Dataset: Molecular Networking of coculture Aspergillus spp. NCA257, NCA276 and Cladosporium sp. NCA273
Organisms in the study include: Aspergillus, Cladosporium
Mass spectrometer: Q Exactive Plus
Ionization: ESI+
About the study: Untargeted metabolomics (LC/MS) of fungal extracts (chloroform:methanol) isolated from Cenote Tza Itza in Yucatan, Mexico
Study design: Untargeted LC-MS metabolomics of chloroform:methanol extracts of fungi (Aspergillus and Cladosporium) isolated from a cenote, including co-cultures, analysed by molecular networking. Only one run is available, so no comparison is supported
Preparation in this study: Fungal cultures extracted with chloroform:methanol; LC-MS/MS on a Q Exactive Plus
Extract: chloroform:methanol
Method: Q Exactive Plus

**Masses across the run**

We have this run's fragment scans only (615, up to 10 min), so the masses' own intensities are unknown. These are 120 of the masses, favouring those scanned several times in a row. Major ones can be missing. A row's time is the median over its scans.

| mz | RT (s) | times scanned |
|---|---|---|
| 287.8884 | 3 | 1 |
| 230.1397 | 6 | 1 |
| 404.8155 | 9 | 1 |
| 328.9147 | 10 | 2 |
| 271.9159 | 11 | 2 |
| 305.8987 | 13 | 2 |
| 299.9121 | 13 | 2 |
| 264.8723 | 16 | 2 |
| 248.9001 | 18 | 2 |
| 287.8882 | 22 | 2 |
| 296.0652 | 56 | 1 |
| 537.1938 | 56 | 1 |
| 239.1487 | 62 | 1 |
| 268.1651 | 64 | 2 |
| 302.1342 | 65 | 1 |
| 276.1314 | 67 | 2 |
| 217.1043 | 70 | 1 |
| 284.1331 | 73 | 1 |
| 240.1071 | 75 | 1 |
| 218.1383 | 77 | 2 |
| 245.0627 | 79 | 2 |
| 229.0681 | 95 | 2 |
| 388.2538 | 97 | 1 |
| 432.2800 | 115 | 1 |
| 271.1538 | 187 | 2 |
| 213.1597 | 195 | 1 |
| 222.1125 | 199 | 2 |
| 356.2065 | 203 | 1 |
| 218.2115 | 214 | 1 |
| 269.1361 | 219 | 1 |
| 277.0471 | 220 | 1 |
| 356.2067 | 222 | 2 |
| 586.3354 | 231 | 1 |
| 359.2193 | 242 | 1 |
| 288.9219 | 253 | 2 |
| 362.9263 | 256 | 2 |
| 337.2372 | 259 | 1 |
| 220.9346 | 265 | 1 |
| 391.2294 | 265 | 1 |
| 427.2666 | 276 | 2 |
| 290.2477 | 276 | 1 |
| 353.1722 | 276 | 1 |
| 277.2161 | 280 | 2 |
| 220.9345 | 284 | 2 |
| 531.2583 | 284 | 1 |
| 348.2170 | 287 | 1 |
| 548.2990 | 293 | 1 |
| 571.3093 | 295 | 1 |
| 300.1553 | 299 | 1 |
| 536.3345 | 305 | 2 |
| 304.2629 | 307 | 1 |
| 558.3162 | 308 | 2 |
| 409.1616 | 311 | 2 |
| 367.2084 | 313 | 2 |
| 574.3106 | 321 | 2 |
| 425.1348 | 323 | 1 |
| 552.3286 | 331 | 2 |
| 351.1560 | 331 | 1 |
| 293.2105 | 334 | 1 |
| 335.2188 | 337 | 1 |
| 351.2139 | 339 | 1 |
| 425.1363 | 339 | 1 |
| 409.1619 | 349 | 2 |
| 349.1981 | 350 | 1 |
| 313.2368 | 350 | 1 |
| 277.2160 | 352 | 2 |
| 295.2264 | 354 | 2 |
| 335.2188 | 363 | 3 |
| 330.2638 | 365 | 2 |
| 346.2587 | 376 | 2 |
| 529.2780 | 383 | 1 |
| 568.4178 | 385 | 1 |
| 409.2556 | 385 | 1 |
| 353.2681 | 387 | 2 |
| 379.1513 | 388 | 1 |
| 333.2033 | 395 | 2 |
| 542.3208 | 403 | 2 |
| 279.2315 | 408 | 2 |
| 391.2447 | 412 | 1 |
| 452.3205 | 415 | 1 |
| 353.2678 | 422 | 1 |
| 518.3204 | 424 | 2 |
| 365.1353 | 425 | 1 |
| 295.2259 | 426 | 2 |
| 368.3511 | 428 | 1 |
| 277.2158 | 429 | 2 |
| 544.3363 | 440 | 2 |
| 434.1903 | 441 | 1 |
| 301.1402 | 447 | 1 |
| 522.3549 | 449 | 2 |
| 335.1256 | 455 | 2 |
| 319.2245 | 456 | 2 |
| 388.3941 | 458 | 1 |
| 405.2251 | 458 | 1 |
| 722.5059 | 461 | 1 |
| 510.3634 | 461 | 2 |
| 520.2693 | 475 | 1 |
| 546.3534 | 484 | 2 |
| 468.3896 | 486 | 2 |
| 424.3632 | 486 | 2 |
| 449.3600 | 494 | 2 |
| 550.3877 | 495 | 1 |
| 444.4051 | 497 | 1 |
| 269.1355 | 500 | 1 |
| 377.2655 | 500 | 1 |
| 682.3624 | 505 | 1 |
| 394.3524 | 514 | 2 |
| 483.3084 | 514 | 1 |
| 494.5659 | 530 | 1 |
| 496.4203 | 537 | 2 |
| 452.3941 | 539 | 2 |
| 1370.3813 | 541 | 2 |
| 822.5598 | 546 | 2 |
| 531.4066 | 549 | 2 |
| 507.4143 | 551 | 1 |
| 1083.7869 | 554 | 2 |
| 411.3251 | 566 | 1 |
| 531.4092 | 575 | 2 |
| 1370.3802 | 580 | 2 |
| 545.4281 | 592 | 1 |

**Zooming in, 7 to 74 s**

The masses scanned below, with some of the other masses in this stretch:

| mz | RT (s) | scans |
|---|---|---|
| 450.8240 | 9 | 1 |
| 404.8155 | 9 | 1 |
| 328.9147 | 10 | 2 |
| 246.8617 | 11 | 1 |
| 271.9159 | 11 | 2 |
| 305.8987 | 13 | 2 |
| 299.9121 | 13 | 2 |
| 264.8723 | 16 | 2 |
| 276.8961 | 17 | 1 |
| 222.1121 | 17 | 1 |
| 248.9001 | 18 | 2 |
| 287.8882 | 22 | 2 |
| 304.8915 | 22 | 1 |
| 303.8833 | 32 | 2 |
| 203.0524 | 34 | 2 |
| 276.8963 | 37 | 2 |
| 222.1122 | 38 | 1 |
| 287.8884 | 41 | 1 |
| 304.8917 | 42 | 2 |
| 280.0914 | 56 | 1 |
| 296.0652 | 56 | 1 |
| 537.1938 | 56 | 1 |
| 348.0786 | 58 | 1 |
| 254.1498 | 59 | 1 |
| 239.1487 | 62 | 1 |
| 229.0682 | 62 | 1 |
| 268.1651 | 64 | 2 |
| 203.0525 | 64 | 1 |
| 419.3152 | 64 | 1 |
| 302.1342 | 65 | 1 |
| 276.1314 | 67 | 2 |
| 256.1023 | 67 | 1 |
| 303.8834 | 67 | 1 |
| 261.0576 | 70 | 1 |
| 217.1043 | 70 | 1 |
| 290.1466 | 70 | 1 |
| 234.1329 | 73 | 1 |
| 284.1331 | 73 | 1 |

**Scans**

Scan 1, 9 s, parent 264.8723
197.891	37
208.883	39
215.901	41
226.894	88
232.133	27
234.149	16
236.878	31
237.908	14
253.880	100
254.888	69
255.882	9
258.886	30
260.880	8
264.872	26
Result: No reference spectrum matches. No formula scored well. Losses from the precursor: CO to 236.878.

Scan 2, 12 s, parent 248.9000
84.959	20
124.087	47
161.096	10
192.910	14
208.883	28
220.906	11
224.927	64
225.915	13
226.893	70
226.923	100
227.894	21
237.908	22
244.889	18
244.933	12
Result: Reads as inorganic or metal-containing ion. Estimated probability 0.80.

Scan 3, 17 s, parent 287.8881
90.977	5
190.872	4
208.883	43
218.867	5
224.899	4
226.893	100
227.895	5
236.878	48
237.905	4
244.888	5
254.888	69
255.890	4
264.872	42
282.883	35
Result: Reads as inorganic or metal-containing ion. Estimated probability 0.80.

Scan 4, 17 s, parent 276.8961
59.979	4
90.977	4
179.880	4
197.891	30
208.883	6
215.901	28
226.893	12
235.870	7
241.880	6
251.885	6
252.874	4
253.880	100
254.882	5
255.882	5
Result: Reads as inorganic or metal-containing ion. Estimated probability 0.80.

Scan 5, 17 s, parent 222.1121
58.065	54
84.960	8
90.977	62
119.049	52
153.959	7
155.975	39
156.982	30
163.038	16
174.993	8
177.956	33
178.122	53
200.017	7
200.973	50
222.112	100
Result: C12H16NO3+; most likely C12H15NO3 as [M+H]+. No structure assigned.

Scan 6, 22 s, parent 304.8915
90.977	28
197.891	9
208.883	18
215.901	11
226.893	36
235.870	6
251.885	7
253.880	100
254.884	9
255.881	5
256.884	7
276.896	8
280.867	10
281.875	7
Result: Reads as inorganic or metal-containing ion. Estimated probability 0.80.

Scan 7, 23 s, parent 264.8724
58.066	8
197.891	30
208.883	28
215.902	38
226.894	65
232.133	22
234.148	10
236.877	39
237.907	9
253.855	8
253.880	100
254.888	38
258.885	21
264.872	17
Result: Reads as inorganic or metal-containing ion. Estimated probability 0.65.

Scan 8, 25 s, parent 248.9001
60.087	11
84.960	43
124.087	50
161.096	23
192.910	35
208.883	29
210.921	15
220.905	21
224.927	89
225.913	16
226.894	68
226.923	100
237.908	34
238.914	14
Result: Reads as inorganic or metal-containing ion. Estimated probability 0.80.

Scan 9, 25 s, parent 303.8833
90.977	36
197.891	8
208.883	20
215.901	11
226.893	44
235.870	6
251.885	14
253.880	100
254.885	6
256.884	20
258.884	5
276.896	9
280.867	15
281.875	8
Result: Reads as inorganic or metal-containing ion. Estimated probability 0.80.

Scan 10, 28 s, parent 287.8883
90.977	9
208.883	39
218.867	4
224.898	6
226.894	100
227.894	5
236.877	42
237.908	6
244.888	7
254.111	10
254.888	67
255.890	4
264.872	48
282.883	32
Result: Reads as inorganic or metal-containing ion. Estimated probability 0.80.

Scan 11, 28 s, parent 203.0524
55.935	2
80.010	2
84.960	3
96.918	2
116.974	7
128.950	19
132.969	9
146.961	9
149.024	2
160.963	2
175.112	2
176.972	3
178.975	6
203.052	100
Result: Probably not a sample metabolite as such: iron adduct ion, FeC11H15+. Estimated probability 0.77.

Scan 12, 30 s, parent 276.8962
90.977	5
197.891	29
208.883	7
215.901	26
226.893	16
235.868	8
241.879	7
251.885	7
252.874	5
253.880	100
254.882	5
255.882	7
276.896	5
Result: Reads as inorganic or metal-containing ion. Estimated probability 0.80.

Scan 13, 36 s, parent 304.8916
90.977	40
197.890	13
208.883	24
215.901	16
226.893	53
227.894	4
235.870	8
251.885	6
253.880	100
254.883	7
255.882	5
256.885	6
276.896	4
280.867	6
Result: Reads as inorganic or metal-containing ion. Estimated probability 0.80.

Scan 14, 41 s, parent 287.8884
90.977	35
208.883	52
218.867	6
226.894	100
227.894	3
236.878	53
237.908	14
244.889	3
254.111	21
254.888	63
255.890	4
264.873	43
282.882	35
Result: Reads as inorganic or metal-containing ion. Estimated probability 0.80.

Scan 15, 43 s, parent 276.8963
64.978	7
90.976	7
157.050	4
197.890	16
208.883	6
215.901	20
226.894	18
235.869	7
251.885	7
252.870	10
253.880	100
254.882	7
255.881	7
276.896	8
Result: Reads as inorganic or metal-containing ion. Estimated probability 0.80.

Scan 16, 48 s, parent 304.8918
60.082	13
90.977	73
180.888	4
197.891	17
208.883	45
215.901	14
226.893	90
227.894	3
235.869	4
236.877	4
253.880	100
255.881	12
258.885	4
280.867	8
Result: Reads as inorganic or metal-containing ion. Estimated probability 0.80.

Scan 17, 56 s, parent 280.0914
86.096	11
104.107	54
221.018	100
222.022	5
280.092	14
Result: C8H20NO6P, seen as [M+Na]+; assigned to Glycero-3-phosphocholine, C[N+](C)(C)CCOP(=O)([O-])OCC(O)CO. Estimated probability 0.98. Likely class: Glycerophospholipids.
Structure candidates for C8H20NO6P [M+Na]+, most likely first: Glycero-3-phosphocholine, C[N+](C)(C)CCOP(=O)([O-])OCC(O)CO: 98%; other: 2%
Annotated peaks: 86.096 C5H12N+; 104.107 C5H14NO+ choline; 221.018 C5H11NaO6P+ (piece *CCOP(=O)([O-])OCC(O)CO); 280.092 C8H20NNaO6P+ (precursor)

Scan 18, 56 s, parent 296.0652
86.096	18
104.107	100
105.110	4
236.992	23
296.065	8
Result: Comes out with scan 17, and together they fit one molecule, C8H20NO6P, as [M+Na]+ there and [M+K]+ here. C8H20NO6P, seen as [M+K]+; assigned to Glycero-3-phosphocholine, C[N+](C)(C)CCOP(=O)([O-])OCC(O)CO. Estimated probability 0.95. Likely class: Glycerophospholipids.
Structure candidates for C8H20NO6P [M+K]+, most likely first: Glycero-3-phosphocholine, C[N+](C)(C)CCOP(=O)([O-])OCC(O)CO: 95%; other: 5%
Annotated peaks: 86.096 C5H12N+; 104.107 C5H14NO+ choline; 236.992 C5H11KO6P+ (piece *CCOP(=O)([O-])OCC(O)CO); 296.065 C8H20KNO6P+ (precursor)

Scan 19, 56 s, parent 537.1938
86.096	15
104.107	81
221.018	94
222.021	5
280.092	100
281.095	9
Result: Comes out with scan 17, and the two masses fit one molecule, C8H20NO6P, as [M+Na]+ there and [2M+Na]+ here. So this ion is probably C16H40N2NaO12P2+.
Annotated peaks: 86.096 C5H12N+; 104.107 C5H14NO+; 280.092 C8H20NNaO6P+

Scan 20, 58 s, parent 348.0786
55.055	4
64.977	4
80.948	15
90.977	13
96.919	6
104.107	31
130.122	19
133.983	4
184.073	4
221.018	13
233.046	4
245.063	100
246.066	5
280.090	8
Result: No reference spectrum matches. Ranked ion formulas (unconfirmed): C10H24NO6P2S+, score 0.49. Small ions: 104.107 C5H14NO+. Possible markers: 104.107 (choline).

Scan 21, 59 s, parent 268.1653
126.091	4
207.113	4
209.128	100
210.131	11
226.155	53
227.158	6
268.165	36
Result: C13H22N3O3+; most likely C13H21N3O3 as [M+H]+. No structure assigned. Estimated probability 0.93. Likely class: Carboxylic acids and derivatives.
Structure candidates for C13H21N3O3 [M+H]+, most likely first: CC(=O)NCCCCC1NC(=O)C2CCCN2C1=O (in silico): 21%; other: 79%
Annotated peaks: 126.091 C7H12NO+; 209.128 C11H17N2O2+; 226.155 C11H20N3O2+; 268.165 C13H22N3O3+ (precursor)

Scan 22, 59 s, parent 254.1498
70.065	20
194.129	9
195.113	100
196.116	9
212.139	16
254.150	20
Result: C12H20N3O3+; most likely C12H19N3O3 as [M+H]+. No structure assigned. Estimated probability 0.96. Likely class: Carboxylic acids and derivatives.
Structure candidates for C12H19N3O3 [M+H]+, most likely first: CC(=O)NCCCC1NC(=O)C2CCCN2C1=O (in silico): 22%; other: 78%
Annotated peaks: 70.065 C4H8N+; 194.129 C10H16N3O+; 195.113 C10H15N2O2+; 212.139 C10H18N3O2+; 254.150 C12H20N3O3+ (precursor)

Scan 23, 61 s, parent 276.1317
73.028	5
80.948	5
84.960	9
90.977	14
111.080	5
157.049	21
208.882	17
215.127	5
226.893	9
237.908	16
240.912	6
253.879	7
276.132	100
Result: The ion is C12H19N3NaO3+. This ion alone may not settle the call.

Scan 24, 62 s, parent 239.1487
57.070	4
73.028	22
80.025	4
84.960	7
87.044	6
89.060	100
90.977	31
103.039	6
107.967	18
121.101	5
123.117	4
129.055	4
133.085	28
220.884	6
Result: [M+H]+ of C10H22O6, probably pentaethylene glycol, OCCOCCOCCOCCOCCO. Estimated probability 0.85. Likely class: Organooxygen compounds.
Structure candidates for C10H22O6 [M+H]+, most likely first: pentaethylene glycol, OCCOCCOCCOCCOCCO: 85%; other: 15%
Annotated peaks: 57.070 C4H9+; 73.028 C3H5O2+; 87.044 C4H7O2+; 89.060 C4H9O2+ (piece *CCOCCO); 103.039 C4H7O3+; 121.101 C9H13+; 123.117 C9H15+; 133.085 C6H13O3+ (piece *CCOCCOCCO)

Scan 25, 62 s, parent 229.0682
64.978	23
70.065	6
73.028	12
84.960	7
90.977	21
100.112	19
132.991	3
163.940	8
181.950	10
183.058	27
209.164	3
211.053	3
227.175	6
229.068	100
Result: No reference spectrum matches. No formula scored well. Small ions: 73.028 C3H5O2+, 70.065 C4H8N+. Possible markers: 70.065 (proline immonium).

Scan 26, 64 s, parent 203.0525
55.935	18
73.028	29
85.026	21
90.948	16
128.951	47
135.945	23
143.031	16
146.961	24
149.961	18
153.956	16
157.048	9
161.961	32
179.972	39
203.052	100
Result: Tentative composition C6H12NaO6+. Some main peaks are unassigned, so the spectrum may be mixed.

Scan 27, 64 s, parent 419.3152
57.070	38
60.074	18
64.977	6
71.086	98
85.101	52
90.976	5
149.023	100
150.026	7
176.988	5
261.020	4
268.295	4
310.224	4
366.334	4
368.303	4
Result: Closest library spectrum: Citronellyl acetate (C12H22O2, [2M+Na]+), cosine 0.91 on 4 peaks; too weak to name it. Ranked ion formulas (unconfirmed): C26H43O4+, score 0.72. The first would be C26H42O4 as [M+H]+. Under C26H43O4+: peaks explained: 149.023 C8H5O3+, 85.101 C6H13+, 71.086 C5H11+, 57.070 C4H9+.

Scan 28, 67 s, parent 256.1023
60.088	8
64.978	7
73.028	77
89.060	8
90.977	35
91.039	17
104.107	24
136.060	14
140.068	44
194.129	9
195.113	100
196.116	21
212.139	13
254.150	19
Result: Tentative composition C8H18NO8+. The call may need more than this one scan. Some main peaks are unassigned, so the spectrum may be mixed.

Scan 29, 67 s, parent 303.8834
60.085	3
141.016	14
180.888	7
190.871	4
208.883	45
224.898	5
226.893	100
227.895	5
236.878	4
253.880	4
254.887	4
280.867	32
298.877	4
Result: Reads as inorganic or metal-containing ion. Estimated probability 0.80.

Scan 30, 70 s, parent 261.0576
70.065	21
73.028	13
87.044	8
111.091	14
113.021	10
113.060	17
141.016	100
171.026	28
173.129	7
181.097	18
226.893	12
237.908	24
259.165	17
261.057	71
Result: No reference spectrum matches. No formula scored well. Small ions: 87.044 C4H7O2+, 73.028 C3H5O2+, 70.065 C4H8N+. Possible markers: 70.065 (proline immonium).

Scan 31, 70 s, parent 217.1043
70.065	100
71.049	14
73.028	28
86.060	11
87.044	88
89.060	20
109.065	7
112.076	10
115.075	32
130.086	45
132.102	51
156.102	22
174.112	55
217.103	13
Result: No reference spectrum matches. No formula scored well. Small ions: 112.076 C6H10NO+, 89.060 C4H9O2+, 86.060 C4H8NO+, 70.065 C4H8N+. Possible markers: 89.060 (polyethylene glycol unit), 70.065 (proline immonium).

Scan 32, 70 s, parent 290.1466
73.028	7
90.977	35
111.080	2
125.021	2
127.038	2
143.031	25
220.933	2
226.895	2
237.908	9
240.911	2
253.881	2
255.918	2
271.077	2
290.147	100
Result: The ion is C13H21N3NaO3+. This ion alone may not settle the call.

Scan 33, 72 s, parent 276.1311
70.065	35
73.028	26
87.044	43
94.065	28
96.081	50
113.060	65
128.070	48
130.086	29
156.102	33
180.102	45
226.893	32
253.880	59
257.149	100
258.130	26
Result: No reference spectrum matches. No formula scored well. Small ions: 156.102 C8H14NO2+, 130.086 C6H12NO2+, 128.070 C6H10NO2+, 113.060 C6H9O2+, 96.081 C6H10N+, 94.065 C6H8N+, 87.044 C4H7O2+, 73.028 C3H5O2+, 70.065 C4H8N+. Possible markers: 70.065 (proline immonium).

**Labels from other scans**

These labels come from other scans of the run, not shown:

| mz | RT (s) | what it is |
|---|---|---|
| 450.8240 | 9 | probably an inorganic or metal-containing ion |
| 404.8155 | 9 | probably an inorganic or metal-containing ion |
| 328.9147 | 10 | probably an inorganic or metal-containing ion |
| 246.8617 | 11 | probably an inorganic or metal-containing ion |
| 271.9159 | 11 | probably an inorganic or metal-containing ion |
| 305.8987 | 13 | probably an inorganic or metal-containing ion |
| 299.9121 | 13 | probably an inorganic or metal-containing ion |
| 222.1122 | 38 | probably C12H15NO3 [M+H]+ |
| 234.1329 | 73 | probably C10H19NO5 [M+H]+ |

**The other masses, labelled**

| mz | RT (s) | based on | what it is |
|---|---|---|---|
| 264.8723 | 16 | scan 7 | probably an inorganic or metal-containing ion |
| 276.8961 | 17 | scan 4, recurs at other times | probably an inorganic or metal-containing ion (perhaps background, or a peak's tail) |
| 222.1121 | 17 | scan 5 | probably C12H15NO3 [M+H]+ |
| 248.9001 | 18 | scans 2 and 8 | probably an inorganic or metal-containing ion |
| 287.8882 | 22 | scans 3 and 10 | probably an inorganic or metal-containing ion |
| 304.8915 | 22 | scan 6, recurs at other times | probably an inorganic or metal-containing ion (perhaps background, or a peak's tail) |
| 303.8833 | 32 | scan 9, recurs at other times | probably an inorganic or metal-containing ion (perhaps background, or a peak's tail) |
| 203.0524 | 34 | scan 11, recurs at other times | probably an iron adduct ion (perhaps background, or a peak's tail) |
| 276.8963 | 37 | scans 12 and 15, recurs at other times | probably an inorganic or metal-containing ion (perhaps background, or a peak's tail) |
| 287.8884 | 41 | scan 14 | probably an inorganic or metal-containing ion |
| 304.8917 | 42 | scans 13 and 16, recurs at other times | probably an inorganic or metal-containing ion (perhaps background, or a peak's tail) |
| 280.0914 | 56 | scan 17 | Glycero-3-phosphocholine, C8H20NO6P [M+Na]+ |
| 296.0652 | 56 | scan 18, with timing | probably [M+K]+ of the molecule that gives 280.0914 (Glycero-3-phosphocholine) |
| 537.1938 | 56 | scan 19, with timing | probably [2M+Na]+ of the molecule that gives 280.0914 (Glycero-3-phosphocholine) |
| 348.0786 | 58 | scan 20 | unlabelled |
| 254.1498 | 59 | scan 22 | probably C12H19N3O3 [M+H]+ |
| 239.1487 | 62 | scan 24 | likely pentaethylene glycol, C10H22O6 [M+H]+, usually a lab contaminant |
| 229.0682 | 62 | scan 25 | unlabelled |
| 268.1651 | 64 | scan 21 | probably C13H21N3O3 [M+H]+ |
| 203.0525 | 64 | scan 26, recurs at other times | tentatively C6H12NaO6+ (the spectrum may be mixed) (perhaps background, or a peak's tail) |
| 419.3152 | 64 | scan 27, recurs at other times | unlabelled (perhaps background, or a peak's tail) |
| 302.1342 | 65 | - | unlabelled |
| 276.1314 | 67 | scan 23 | probably C12H19N3NaO3+ |
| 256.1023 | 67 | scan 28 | tentatively C8H18NO8+ (the spectrum may be mixed) |
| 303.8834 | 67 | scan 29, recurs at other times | probably an inorganic or metal-containing ion (perhaps background, or a peak's tail) |
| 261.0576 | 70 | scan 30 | unlabelled |
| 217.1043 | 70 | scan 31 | unlabelled |
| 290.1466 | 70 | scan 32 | probably C13H21N3NaO3+ |
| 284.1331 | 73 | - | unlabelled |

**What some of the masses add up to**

- At 56 s, 3 masses probably come from one molecule, Glycero-3-phosphocholine (C8H20NO6P): 280.0914 [M+Na]+, 296.0652 [M+K]+ and 537.1938 [2M+Na]+.